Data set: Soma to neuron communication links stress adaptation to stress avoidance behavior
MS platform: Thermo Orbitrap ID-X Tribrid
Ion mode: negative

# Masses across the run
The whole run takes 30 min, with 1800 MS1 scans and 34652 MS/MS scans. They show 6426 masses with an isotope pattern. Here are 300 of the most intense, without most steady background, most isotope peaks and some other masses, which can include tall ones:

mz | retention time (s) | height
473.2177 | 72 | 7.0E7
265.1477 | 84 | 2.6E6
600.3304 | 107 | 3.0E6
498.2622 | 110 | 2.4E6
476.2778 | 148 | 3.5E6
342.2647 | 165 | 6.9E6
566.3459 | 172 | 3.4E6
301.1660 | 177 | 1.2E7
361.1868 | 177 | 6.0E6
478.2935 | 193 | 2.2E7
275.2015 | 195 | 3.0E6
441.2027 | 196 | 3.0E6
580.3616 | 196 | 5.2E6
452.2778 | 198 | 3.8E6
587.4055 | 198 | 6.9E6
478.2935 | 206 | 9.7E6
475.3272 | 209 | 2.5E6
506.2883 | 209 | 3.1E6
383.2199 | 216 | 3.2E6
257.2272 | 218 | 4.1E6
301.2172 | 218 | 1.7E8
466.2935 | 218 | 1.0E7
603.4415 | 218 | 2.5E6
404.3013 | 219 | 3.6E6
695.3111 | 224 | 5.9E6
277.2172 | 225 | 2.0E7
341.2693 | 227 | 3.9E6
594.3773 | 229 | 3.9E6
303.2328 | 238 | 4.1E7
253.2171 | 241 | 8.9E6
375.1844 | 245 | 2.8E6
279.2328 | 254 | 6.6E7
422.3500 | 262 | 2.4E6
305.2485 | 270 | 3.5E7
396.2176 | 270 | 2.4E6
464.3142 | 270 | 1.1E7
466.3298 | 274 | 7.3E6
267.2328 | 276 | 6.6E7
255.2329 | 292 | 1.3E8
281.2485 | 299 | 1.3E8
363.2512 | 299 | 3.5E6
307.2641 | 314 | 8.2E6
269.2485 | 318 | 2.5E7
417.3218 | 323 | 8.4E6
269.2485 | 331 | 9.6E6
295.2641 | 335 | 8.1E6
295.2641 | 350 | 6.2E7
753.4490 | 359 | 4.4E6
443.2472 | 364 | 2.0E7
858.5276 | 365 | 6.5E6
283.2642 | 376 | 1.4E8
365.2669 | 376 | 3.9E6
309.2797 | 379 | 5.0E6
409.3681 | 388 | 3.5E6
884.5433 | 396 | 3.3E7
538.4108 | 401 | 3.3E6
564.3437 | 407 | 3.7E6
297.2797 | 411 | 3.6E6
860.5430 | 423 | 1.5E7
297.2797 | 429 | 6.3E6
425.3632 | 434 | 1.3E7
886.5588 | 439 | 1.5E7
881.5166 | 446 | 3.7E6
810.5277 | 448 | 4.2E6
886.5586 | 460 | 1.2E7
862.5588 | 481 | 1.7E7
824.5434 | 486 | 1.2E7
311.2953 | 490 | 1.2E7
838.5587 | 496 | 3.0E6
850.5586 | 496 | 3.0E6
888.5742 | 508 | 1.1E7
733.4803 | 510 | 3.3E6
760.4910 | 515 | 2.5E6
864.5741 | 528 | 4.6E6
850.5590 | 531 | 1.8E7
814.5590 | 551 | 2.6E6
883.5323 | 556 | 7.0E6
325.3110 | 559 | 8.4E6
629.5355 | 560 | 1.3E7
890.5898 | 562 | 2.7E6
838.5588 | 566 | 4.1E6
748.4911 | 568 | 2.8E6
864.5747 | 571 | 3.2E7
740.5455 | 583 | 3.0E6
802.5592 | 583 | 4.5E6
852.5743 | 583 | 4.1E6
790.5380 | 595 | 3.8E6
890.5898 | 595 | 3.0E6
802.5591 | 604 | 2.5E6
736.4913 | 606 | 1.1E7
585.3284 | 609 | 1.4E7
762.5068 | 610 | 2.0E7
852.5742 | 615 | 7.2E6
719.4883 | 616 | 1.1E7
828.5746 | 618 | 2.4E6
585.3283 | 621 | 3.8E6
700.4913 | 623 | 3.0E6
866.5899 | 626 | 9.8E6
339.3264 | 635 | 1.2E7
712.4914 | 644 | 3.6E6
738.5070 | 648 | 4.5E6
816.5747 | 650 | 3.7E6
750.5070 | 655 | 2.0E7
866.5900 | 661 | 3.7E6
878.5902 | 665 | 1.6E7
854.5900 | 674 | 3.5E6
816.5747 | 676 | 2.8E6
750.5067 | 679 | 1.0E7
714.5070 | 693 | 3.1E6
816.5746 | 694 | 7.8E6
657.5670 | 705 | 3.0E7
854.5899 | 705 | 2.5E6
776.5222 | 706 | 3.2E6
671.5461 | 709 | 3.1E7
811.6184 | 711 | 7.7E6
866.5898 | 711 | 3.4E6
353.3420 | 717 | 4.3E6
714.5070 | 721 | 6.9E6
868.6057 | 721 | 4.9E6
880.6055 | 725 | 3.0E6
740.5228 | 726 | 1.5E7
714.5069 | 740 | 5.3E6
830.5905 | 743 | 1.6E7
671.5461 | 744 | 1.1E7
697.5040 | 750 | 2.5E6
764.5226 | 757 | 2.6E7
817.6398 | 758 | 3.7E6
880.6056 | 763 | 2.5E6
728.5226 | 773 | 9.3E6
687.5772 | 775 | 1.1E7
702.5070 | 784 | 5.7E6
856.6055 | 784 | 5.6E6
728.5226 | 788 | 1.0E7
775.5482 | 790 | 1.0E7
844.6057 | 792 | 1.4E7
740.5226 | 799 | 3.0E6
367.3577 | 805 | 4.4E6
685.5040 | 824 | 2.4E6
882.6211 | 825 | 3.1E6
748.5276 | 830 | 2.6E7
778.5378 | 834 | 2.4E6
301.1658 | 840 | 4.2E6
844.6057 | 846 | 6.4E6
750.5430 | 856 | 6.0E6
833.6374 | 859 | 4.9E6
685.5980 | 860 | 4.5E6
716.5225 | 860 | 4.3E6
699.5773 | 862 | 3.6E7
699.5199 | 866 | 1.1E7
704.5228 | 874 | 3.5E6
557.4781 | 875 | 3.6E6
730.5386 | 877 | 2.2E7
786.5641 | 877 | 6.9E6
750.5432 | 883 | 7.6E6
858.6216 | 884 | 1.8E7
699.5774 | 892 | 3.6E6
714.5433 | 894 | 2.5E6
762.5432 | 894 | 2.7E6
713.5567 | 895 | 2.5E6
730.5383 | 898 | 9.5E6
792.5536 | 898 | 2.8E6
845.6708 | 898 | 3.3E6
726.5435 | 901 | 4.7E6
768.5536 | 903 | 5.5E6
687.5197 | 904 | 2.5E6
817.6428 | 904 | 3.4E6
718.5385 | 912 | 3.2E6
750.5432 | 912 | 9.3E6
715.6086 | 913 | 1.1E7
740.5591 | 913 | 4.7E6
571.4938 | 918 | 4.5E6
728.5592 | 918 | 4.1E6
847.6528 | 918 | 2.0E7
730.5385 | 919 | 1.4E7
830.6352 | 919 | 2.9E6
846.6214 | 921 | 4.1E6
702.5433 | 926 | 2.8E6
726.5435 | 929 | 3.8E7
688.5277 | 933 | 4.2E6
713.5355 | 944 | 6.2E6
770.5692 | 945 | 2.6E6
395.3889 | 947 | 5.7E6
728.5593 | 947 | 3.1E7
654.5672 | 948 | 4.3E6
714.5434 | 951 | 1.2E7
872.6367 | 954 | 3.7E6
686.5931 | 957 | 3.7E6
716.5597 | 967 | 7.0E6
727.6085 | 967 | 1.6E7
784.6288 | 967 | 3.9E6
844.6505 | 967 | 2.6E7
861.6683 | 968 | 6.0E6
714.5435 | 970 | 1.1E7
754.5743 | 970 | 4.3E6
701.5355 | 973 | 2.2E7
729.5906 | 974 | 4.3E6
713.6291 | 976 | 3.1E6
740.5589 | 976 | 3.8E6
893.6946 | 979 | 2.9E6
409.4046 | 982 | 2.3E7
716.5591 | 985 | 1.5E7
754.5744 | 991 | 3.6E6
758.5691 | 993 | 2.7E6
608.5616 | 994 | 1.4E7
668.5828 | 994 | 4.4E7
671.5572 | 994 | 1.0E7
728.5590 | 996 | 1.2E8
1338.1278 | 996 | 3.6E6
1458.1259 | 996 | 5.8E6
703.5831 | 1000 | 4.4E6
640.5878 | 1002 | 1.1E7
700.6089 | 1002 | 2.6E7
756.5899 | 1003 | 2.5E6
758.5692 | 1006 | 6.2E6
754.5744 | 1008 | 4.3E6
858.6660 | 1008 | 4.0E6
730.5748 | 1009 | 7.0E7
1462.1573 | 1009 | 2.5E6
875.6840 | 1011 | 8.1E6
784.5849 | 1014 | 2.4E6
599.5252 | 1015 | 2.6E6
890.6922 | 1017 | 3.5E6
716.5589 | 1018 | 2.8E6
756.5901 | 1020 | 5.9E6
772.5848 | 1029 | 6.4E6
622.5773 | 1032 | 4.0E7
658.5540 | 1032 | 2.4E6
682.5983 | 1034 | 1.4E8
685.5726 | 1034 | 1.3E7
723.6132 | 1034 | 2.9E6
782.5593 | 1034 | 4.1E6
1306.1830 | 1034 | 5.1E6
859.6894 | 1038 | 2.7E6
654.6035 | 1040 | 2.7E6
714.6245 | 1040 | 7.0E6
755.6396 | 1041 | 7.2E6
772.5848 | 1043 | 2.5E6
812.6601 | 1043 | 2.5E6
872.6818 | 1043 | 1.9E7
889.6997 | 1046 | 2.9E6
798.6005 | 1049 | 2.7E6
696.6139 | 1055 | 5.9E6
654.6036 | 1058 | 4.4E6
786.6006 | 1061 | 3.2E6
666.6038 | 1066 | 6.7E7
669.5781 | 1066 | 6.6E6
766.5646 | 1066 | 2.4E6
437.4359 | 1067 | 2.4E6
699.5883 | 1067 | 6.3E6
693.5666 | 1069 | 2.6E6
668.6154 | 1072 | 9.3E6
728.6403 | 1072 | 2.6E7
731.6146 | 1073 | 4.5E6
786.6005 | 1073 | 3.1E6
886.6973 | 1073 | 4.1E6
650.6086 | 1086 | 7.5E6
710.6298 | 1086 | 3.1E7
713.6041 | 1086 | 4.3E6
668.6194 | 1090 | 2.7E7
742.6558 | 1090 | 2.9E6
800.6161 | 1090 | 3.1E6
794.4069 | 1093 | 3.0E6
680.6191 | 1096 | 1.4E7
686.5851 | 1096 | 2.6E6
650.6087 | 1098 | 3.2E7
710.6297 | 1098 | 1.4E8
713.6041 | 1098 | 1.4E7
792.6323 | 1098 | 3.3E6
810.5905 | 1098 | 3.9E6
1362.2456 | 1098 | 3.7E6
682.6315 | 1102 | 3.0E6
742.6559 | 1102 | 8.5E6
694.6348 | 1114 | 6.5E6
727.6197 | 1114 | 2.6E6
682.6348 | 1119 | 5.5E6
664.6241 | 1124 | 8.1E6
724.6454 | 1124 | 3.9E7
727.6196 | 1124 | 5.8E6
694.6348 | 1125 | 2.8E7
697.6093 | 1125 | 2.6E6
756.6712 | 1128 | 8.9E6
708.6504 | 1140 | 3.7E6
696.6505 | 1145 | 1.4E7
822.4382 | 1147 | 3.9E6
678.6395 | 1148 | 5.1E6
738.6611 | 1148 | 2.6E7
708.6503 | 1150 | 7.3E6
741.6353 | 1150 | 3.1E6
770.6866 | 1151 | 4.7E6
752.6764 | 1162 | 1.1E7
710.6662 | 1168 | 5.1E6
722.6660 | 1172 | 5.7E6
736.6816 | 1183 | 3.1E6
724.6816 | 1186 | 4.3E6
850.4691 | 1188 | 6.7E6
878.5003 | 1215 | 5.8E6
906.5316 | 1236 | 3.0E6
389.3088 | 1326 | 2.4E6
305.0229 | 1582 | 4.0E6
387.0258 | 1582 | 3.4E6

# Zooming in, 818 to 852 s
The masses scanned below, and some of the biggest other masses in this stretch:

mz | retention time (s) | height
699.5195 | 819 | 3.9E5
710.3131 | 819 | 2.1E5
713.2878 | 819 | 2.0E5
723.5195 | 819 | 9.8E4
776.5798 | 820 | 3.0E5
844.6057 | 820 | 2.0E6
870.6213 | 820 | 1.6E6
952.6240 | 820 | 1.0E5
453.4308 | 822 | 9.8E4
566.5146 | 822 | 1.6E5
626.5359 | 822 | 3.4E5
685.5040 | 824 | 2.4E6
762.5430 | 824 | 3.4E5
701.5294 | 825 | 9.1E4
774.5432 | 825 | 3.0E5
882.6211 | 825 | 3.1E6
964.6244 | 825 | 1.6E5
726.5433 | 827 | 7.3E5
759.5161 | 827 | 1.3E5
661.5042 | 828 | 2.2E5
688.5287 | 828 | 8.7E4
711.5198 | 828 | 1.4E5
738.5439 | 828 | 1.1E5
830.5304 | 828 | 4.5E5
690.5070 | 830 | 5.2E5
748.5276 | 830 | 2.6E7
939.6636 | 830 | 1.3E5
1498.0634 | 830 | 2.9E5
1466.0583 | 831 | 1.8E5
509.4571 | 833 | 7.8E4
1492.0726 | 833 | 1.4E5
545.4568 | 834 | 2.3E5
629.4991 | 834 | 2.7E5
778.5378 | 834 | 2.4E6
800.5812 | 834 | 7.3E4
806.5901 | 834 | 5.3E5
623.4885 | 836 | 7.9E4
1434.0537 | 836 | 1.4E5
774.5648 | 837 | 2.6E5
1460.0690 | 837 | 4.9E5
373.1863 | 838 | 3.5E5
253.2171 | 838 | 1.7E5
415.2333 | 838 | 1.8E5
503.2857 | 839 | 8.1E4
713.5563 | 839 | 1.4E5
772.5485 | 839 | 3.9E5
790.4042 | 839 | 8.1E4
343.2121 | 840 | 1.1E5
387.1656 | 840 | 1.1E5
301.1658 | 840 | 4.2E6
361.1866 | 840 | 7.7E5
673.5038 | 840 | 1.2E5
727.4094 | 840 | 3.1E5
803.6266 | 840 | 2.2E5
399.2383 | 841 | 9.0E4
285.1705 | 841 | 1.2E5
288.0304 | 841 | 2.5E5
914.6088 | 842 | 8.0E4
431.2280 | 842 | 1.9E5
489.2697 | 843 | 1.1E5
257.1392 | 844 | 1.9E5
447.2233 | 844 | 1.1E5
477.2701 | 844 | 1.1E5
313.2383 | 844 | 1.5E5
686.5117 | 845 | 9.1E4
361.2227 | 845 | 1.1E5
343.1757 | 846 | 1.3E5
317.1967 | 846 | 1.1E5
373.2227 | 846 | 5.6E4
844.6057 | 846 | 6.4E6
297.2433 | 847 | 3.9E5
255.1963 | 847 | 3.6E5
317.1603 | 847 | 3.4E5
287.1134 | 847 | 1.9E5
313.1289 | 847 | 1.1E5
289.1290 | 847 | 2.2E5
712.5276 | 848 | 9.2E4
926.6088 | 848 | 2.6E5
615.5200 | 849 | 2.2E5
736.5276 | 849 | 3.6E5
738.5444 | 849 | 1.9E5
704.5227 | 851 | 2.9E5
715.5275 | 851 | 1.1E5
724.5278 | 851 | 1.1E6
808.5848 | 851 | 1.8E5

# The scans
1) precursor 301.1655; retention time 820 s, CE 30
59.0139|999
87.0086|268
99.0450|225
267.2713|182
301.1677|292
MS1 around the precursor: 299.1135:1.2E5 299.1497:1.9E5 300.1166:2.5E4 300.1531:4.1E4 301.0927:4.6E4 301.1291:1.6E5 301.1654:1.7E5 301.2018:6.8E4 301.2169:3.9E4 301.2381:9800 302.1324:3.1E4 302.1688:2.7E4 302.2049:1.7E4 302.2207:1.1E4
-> Ion formula C15H25O6-; adduct and structure open. (p = 0.99).
Fragment ions: 59.0139 C2H3O2-; 87.0086 C3H3O3-; 99.0450 C5H7O2-; 301.1677 precursor

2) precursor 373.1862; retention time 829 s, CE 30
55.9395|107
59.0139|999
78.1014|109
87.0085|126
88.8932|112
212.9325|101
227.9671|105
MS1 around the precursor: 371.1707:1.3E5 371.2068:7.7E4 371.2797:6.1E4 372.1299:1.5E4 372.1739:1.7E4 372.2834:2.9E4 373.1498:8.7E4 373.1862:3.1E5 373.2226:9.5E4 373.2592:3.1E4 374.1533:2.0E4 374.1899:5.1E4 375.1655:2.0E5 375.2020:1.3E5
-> Ion formula C18H29O8-; adduct and structure open. (p = 0.91).
Fragment ions: 59.0139 C2H3O2-; 87.0085 C3H3O3-

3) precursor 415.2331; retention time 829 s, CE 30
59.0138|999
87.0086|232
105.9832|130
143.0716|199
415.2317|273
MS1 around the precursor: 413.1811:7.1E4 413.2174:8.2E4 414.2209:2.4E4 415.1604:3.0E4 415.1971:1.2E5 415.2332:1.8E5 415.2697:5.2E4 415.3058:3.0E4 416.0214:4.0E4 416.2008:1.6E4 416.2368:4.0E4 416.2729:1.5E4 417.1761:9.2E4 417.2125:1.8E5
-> Ion formula C21H35O8-; adduct and structure open. (p = 0.98).
Fragment ions: 59.0138 C2H3O2-; 87.0086 C3H3O3-; 143.0716 C7H11O3-; 415.2317 precursor

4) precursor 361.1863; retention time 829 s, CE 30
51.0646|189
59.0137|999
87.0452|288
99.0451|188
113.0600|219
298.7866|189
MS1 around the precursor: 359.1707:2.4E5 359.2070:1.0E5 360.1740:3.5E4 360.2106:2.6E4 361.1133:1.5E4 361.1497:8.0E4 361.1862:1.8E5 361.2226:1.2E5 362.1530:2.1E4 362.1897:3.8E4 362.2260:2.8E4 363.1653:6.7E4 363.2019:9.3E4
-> Ion formula C17H29O8-; adduct and structure open. (p = 0.99).
Fragment ions: 59.0137 C2H3O2-; 87.0452 C4H7O2-; 99.0451 C5H7O2-; 113.0600 C6H9O2-

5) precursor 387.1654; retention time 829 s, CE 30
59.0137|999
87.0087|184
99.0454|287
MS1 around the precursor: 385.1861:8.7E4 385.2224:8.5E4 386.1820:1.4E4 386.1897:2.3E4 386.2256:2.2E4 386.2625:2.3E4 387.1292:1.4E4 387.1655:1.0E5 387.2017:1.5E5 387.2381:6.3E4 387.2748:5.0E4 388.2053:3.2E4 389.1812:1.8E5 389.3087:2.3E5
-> Ion formula C18H27O9-; adduct and structure open. (p = 0.98).
Fragment ions: 59.0137 C2H3O2-; 87.0087 C3H3O3-; 99.0454 C5H7O2-

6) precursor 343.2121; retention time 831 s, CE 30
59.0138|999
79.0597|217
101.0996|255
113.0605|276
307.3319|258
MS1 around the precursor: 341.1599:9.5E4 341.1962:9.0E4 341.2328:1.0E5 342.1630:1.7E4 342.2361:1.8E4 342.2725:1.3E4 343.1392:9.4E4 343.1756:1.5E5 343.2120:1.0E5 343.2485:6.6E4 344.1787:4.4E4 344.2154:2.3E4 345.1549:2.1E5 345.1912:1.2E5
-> Ion formula C18H31O6-; adduct and structure open. (p = 0.95).
Fragment ions: 59.0138 C2H3O2-; 113.0605 C6H9O2-

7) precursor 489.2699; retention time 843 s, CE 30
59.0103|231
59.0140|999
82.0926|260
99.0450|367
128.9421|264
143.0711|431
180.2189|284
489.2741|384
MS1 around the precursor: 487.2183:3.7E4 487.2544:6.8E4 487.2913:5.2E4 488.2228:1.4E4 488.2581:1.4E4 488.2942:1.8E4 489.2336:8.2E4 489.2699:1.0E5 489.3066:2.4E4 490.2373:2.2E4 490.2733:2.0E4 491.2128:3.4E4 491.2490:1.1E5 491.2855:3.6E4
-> Ion formula C24H41O10-; adduct and structure open. Another ion of the same compound would help confirm this. (p = 0.91).
Fragment ions: 59.0140 C2H3O2-; 99.0450 C5H7O2-; 143.0711 C7H11O3-; 489.2741 precursor

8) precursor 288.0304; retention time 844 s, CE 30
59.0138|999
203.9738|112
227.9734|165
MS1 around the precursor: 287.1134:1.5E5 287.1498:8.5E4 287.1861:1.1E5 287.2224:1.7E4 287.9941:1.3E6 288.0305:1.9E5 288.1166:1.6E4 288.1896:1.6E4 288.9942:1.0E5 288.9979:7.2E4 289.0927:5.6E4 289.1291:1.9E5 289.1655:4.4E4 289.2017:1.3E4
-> Candidate ion formulas, none certain: C11H12Cl2N3O2- 0.44. The spectrum may be mixed.

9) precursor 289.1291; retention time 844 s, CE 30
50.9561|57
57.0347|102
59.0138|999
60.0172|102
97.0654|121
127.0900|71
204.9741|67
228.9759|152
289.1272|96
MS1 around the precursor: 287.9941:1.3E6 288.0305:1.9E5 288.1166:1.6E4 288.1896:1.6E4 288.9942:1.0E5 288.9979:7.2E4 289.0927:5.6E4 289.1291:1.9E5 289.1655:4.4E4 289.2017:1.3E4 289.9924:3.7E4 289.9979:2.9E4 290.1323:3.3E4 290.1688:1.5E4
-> Ion formula C13H21O7-; adduct and structure open. This scan alone may not settle the call. (p = 0.91) The spectrum may be mixed.
Fragment ions: 57.0347 C3H5O-; 59.0138 C2H3O2-; 97.0654 C6H9O- (loss of C7H12O6); 289.1272 precursor

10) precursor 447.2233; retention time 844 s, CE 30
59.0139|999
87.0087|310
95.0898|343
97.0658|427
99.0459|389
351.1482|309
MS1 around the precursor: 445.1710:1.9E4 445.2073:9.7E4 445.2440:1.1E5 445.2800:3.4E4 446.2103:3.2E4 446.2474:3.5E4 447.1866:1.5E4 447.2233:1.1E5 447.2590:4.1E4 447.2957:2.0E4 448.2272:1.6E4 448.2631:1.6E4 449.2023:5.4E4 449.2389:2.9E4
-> Tentative composition C21H35O10-. (p = 0.58).
Fragment ions: 59.0139 C2H3O2-; 87.0087 C3H3O3-; 97.0658 C6H9O-; 99.0459 C5H7O2-

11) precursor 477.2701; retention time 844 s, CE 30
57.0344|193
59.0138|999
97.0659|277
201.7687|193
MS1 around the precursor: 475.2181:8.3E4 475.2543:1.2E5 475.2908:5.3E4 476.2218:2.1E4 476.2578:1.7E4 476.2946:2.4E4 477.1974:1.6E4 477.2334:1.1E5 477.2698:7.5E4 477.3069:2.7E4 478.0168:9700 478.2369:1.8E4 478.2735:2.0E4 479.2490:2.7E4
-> Tentative composition C23H41O10-. Another ion of the same compound would help confirm this. (p = 0.65) The spectrum may be mixed.
Fragment ions: 57.0344 C3H5O-; 59.0138 C2H3O2-; 97.0659 C6H9O-

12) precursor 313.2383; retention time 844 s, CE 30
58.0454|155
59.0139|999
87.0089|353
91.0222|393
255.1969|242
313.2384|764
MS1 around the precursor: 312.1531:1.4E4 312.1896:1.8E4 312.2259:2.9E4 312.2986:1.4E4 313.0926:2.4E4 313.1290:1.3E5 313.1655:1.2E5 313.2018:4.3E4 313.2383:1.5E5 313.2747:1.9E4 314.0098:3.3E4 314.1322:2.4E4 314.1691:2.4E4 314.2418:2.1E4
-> Tentative composition C18H33O4-. (p = 0.87) The spectrum may be mixed.
Fragment ions: 59.0139 C2H3O2-; 87.0089 C3H3O3-; 255.1969 C15H27O3- (loss of C3H6O); 313.2384 precursor

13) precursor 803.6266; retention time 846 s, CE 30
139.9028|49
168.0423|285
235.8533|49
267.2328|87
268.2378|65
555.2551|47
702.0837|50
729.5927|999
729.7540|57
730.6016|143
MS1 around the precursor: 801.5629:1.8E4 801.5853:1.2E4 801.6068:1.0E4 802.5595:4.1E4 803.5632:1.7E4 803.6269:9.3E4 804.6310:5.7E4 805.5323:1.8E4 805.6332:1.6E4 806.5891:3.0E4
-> Likely formula C42H85N2O6P ([M+CH3COO]-, ion C44H88N2O8P-). (p = 0.72).
Fragment ions: 168.0423 C4H11NO4P-; 267.2328 C17H31O2-; 729.5927 C41H82N2O6P- (loss of C3H6O2)

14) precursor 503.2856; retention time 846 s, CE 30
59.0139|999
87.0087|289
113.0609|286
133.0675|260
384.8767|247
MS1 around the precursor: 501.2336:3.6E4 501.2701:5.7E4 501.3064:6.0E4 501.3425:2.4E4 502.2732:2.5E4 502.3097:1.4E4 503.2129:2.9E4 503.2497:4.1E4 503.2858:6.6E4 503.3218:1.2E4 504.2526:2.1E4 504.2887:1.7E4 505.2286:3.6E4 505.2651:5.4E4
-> Tentative composition C25H43O10-. Another ion of the same compound would help confirm this. (p = 0.63) The spectrum may be mixed.
Fragment ions: 59.0139 C2H3O2-; 87.0087 C3H3O3-; 113.0609 C6H9O2-

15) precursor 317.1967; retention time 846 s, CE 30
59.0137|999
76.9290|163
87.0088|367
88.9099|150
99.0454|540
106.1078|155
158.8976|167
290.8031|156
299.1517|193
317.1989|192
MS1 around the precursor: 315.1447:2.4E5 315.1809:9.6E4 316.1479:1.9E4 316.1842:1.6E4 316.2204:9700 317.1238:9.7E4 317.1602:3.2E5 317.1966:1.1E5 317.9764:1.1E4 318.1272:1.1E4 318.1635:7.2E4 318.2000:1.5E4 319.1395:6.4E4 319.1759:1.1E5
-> Ion formula C16H29O6-; adduct and structure open. This scan alone may not settle the call. (p = 0.96) The spectrum may be mixed.
Fragment ions: 59.0137 C2H3O2-; 87.0088 C3H3O3-; 99.0454 C5H7O2-; 317.1989 precursor

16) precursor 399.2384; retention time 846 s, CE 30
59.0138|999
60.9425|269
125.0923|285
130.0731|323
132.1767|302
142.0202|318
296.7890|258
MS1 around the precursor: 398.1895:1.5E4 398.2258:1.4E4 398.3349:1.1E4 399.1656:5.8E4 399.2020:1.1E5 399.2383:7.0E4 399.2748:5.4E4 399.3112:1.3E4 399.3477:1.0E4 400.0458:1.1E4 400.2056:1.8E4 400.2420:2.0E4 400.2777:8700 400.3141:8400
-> Ion formula C21H35O7-; adduct and structure open. This scan alone may not settle the call. Some main peaks are unassigned, so the spectrum may be mixed. The spectrum may be mixed.

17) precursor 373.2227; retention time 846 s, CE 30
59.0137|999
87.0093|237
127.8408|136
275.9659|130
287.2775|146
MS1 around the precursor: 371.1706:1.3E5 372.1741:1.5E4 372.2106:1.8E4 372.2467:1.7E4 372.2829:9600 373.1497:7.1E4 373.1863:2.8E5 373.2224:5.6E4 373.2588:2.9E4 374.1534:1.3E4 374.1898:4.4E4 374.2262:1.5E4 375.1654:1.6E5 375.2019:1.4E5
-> Tentative composition C19H33O7-. (p = 0.89) The spectrum may be mixed.
Fragment ions: 59.0137 C2H3O2-; 87.0093 C3H3O3-

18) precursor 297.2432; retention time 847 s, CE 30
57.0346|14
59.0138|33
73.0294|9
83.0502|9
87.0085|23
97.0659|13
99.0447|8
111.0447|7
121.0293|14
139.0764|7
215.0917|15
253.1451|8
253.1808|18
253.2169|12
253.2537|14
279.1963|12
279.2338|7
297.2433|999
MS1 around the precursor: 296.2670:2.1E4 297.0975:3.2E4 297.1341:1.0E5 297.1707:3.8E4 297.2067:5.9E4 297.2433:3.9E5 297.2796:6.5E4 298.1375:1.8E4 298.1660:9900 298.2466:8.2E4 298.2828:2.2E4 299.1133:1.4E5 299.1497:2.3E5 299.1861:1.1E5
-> Likely formula C18H34O3 ([M-H]-, ion C18H33O3-). (p = 0.79).
Fragment ions: 57.0346 C3H5O-; 59.0138 C2H3O2-; 73.0294 C3H5O2-; 83.0502 C5H7O-; 87.0085 C3H3O3-; 97.0659 C6H9O-; 99.0447 C5H7O2- (loss of C13H26O); 111.0447 C6H7O2- (loss of C12H26O); 139.0764 C8H11O2- (loss of C10H22O); 253.1808 C15H25O3- (loss of C3H8); 253.2169 C16H29O2- (loss of C2H4O); 253.2537 C17H33O- (loss of CO2); 279.2338 C18H31O2- (loss of H2O); 297.2433 precursor

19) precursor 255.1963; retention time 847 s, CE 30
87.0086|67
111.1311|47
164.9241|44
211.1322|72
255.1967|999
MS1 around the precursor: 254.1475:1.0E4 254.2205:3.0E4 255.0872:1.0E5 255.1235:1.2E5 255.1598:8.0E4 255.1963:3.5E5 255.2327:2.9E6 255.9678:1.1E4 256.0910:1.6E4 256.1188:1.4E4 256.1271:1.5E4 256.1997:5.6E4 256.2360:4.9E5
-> Tentative composition C15H27O3-. The spectrum may be mixed.

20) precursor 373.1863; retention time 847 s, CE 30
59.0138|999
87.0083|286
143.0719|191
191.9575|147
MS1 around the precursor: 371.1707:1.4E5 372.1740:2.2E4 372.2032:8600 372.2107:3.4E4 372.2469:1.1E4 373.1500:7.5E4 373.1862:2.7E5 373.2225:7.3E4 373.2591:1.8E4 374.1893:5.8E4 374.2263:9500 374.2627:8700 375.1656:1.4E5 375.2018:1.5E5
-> Ion formula C18H29O8-; adduct and structure open. (p = 0.98).
Fragment ions: 59.0138 C2H3O2-; 87.0083 C3H3O3-; 143.0719 C7H11O3-

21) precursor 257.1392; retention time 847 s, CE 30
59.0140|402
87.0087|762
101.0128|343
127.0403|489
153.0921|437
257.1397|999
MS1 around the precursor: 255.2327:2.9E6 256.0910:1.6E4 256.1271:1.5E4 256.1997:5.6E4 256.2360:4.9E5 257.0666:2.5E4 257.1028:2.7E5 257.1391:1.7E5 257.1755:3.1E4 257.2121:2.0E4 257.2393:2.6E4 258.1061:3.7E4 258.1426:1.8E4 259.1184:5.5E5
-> Ion formula C13H21O5-; adduct and structure open. (p = 0.94).
Fragment ions: 59.0140 C2H3O2- (loss of C11H18O3); 87.0087 C3H3O3- (loss of C10H18O2); 127.0403 C6H7O3- (loss of C7H14O2); 153.0921 C9H13O2- (loss of C4H8O3); 257.1397 precursor

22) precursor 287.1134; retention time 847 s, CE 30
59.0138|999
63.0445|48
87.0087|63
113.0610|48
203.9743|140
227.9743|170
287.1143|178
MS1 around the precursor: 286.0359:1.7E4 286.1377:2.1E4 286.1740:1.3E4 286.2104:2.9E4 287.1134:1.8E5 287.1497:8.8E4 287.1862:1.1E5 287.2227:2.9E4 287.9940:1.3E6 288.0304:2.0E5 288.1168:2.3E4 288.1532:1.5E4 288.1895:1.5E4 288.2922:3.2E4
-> Tentative composition C13H19O7-. (p = 0.56) The spectrum may be mixed.
Fragment ions: 59.0138 C2H3O2-; 63.0445 C2H7O2-; 87.0087 C3H3O3-; 113.0610 C6H9O2- (loss of C7H10O5); 287.1143 precursor

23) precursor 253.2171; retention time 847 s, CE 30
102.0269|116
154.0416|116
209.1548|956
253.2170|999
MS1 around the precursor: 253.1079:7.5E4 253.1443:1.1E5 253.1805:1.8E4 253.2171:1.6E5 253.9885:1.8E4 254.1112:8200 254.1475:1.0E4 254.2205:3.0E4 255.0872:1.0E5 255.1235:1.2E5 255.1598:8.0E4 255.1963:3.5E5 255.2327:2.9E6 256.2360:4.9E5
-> Ion formula C16H29O2-; adduct and structure open. Possibly formed in the source. (p = 1.00).
Fragment ions: 209.1548 C13H21O2- (loss of C3H8); 253.2170 precursor

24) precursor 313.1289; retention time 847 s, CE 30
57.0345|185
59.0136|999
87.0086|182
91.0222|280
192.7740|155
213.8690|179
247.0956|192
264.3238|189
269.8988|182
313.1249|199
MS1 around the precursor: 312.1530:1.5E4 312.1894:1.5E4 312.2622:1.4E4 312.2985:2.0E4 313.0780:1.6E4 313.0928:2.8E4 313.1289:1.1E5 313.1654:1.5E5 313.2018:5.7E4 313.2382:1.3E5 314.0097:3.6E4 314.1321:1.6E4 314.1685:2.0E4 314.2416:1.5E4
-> Tentative composition C15H21O7-. This scan alone may not settle the call. (p = 0.83) The spectrum may be mixed.
Fragment ions: 57.0345 C3H5O-; 59.0136 C2H3O2-; 87.0086 C3H3O3-

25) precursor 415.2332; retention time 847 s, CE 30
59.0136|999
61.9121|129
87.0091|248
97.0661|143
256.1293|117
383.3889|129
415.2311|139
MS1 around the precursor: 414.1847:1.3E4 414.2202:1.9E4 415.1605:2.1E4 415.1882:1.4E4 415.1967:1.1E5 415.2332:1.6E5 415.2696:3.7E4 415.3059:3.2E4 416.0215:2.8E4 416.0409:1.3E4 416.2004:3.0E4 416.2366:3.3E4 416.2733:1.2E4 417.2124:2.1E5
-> Ion formula C21H35O8-; adduct and structure open. (p = 0.98).
Fragment ions: 59.0136 C2H3O2-; 87.0091 C3H3O3-; 97.0661 C6H9O-; 415.2311 precursor

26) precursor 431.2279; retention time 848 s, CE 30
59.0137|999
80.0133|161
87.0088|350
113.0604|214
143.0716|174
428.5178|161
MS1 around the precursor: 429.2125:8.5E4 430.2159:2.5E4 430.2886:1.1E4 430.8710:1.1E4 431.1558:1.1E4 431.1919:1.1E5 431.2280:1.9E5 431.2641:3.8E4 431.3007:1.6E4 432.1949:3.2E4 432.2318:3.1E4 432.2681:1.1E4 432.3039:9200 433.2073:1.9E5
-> Ion formula C21H35O9-; adduct and structure open. (p = 0.95).
Fragment ions: 59.0137 C2H3O2-; 87.0088 C3H3O3-; 113.0604 C6H9O2-; 143.0716 C7H11O3-

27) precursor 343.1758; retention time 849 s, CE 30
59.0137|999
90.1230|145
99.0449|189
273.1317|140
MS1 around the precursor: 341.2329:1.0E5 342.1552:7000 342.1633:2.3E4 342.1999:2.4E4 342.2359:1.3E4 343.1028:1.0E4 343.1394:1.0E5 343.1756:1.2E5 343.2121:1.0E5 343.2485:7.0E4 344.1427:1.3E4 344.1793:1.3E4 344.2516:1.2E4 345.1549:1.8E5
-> Ion formula C17H27O7-; adduct and structure open. (p = 0.91).
Fragment ions: 59.0137 C2H3O2-; 99.0449 C5H7O2-

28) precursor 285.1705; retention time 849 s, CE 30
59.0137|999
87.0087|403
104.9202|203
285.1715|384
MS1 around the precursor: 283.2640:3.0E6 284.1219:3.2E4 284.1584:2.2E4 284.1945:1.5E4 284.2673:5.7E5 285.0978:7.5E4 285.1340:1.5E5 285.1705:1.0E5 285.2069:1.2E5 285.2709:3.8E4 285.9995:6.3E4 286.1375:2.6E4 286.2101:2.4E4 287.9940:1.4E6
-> Ion formula C15H25O5-; adduct and structure open. (p = 0.90).
Fragment ions: 59.0137 C2H3O2-; 87.0087 C3H3O3- (loss of C12H22O2); 285.1715 precursor

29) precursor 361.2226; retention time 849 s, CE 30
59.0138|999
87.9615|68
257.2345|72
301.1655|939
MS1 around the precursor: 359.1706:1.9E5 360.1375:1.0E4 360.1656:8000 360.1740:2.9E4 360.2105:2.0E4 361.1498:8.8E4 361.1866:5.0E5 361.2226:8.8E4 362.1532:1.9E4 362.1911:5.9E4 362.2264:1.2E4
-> Ion formula C18H33O7-; adduct and structure open. (p = 0.95).
Fragment ions: 59.0138 C2H3O2-; 301.1655 C15H25O6- (loss of C3H8O)

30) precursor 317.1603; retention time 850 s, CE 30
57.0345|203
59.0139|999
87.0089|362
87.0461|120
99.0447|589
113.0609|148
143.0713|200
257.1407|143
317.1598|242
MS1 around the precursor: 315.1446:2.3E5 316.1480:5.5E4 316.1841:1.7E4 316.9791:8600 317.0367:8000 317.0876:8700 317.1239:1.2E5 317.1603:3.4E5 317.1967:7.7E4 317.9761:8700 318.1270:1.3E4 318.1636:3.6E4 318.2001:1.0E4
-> Ion formula C15H25O7-; adduct and structure open. (p = 0.92).
Fragment ions: 57.0345 C3H5O-; 59.0139 C2H3O2-; 87.0089 C3H3O3-; 99.0447 C5H7O2-; 113.0609 C6H9O2-; 143.0713 C7H11O3- (loss of C8H14O4); 317.1598 precursor

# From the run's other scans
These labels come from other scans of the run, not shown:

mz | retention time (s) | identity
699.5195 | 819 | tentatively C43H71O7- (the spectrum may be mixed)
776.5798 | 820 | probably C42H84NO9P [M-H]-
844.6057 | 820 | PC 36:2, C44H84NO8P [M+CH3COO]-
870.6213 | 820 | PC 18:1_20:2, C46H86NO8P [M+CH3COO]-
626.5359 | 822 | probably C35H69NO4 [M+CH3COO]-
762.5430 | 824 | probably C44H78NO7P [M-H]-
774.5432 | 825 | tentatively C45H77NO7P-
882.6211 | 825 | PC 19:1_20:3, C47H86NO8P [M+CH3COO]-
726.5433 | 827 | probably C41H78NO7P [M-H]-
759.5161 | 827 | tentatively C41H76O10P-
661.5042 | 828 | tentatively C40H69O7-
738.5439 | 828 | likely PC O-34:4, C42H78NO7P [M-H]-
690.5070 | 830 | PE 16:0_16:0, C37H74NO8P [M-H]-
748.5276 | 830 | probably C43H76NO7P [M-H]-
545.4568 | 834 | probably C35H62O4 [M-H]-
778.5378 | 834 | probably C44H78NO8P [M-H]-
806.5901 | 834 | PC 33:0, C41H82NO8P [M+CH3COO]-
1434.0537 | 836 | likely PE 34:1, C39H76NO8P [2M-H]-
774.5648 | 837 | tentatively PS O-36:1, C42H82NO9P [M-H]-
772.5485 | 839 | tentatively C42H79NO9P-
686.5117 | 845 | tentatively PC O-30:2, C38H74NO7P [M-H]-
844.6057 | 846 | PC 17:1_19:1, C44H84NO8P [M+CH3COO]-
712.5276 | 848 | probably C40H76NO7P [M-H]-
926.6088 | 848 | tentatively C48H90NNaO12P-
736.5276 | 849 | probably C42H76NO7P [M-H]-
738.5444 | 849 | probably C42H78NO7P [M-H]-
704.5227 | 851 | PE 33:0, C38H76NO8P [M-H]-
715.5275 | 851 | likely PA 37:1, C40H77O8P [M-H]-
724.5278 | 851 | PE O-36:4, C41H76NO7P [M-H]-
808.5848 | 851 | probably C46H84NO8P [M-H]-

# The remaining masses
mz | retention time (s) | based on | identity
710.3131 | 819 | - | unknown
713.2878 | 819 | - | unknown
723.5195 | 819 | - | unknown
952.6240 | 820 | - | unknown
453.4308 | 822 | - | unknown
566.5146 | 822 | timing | probably [M-H]- of the molecule that gives 626.5359 (C35H69NO4)
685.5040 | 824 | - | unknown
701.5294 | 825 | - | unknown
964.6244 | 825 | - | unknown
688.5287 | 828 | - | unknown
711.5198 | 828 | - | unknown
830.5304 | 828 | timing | probably [M-H+CH3COONa]- of the molecule that gives 748.5276 (C43H76NO7P)
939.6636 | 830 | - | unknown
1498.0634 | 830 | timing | probably [2M-H]- of the molecule that gives 748.5276 (C43H76NO7P)
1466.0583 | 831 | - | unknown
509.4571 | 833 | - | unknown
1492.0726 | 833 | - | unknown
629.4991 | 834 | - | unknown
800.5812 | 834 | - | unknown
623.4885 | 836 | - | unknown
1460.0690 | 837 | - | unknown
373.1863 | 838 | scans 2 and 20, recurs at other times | C18H29O8- (perhaps background, or a peak's tail)
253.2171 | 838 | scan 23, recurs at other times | C16H29O2- (perhaps background, or a peak's tail)
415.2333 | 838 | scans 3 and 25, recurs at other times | C21H35O8- (perhaps background, or a peak's tail)
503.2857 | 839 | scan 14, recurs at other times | tentatively C25H43O10- (the spectrum may be mixed) (perhaps background, or a peak's tail)
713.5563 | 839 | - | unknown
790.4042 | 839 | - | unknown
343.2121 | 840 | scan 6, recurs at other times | C18H31O6- (perhaps background, or a peak's tail)
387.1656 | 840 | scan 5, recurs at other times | C18H27O9- (perhaps background, or a peak's tail)
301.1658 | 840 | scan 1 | C15H25O6-
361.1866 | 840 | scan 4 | C17H29O8-
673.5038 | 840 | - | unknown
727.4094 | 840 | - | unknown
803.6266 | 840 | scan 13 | probably C42H85N2O6P [M+CH3COO]-
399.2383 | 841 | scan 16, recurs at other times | probably C21H35O7- (the spectrum may be mixed) (perhaps background, or a peak's tail)
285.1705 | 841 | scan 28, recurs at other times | C15H25O5- (perhaps background, or a peak's tail)
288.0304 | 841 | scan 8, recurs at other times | unknown (perhaps background, or a peak's tail)
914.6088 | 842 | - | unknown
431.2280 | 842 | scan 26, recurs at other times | C21H35O9- (perhaps background, or a peak's tail)
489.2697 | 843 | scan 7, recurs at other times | probably C24H41O10- (perhaps background, or a peak's tail)
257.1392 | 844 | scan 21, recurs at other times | C13H21O5- (perhaps background, or a peak's tail)
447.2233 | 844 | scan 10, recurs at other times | tentatively C21H35O10- (perhaps background, or a peak's tail)
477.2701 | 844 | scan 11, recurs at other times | tentatively C23H41O10- (the spectrum may be mixed) (perhaps background, or a peak's tail)
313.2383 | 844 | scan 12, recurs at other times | tentatively C18H33O4- (the spectrum may be mixed) (perhaps background, or a peak's tail)
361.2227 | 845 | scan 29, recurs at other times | C18H33O7- (perhaps background, or a peak's tail)
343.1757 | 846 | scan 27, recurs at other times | C17H27O7- (perhaps background, or a peak's tail)
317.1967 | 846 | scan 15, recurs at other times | probably C16H29O6- (the spectrum may be mixed) (perhaps background, or a peak's tail)
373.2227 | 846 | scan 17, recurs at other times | tentatively C19H33O7- (the spectrum may be mixed) (perhaps background, or a peak's tail)
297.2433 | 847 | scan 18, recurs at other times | probably C18H34O3 [M-H]- (perhaps background, or a peak's tail)
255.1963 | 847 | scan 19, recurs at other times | tentatively C15H27O3- (the spectrum may be mixed) (perhaps background, or a peak's tail)
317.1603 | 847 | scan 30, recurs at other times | C15H25O7- (perhaps background, or a peak's tail)
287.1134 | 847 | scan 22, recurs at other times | tentatively C13H19O7- (the spectrum may be mixed) (perhaps background, or a peak's tail)
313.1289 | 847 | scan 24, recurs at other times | tentatively C15H21O7- (the spectrum may be mixed) (perhaps background, or a peak's tail)
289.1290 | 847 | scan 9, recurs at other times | probably C13H21O7- (the spectrum may be mixed) (perhaps background, or a peak's tail)
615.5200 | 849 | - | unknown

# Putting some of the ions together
- At 822 s, 2 masses probably come from one molecule, C35H69NO4: 626.5359 [M+CH3COO]- and 566.5146 [M-H]-.
- At 830 s, 3 masses probably come from one molecule, C43H76NO7P: 748.5276 [M-H]-, 830.5304 [M-H+CH3COONa]- and 1498.0634 [2M-H]-.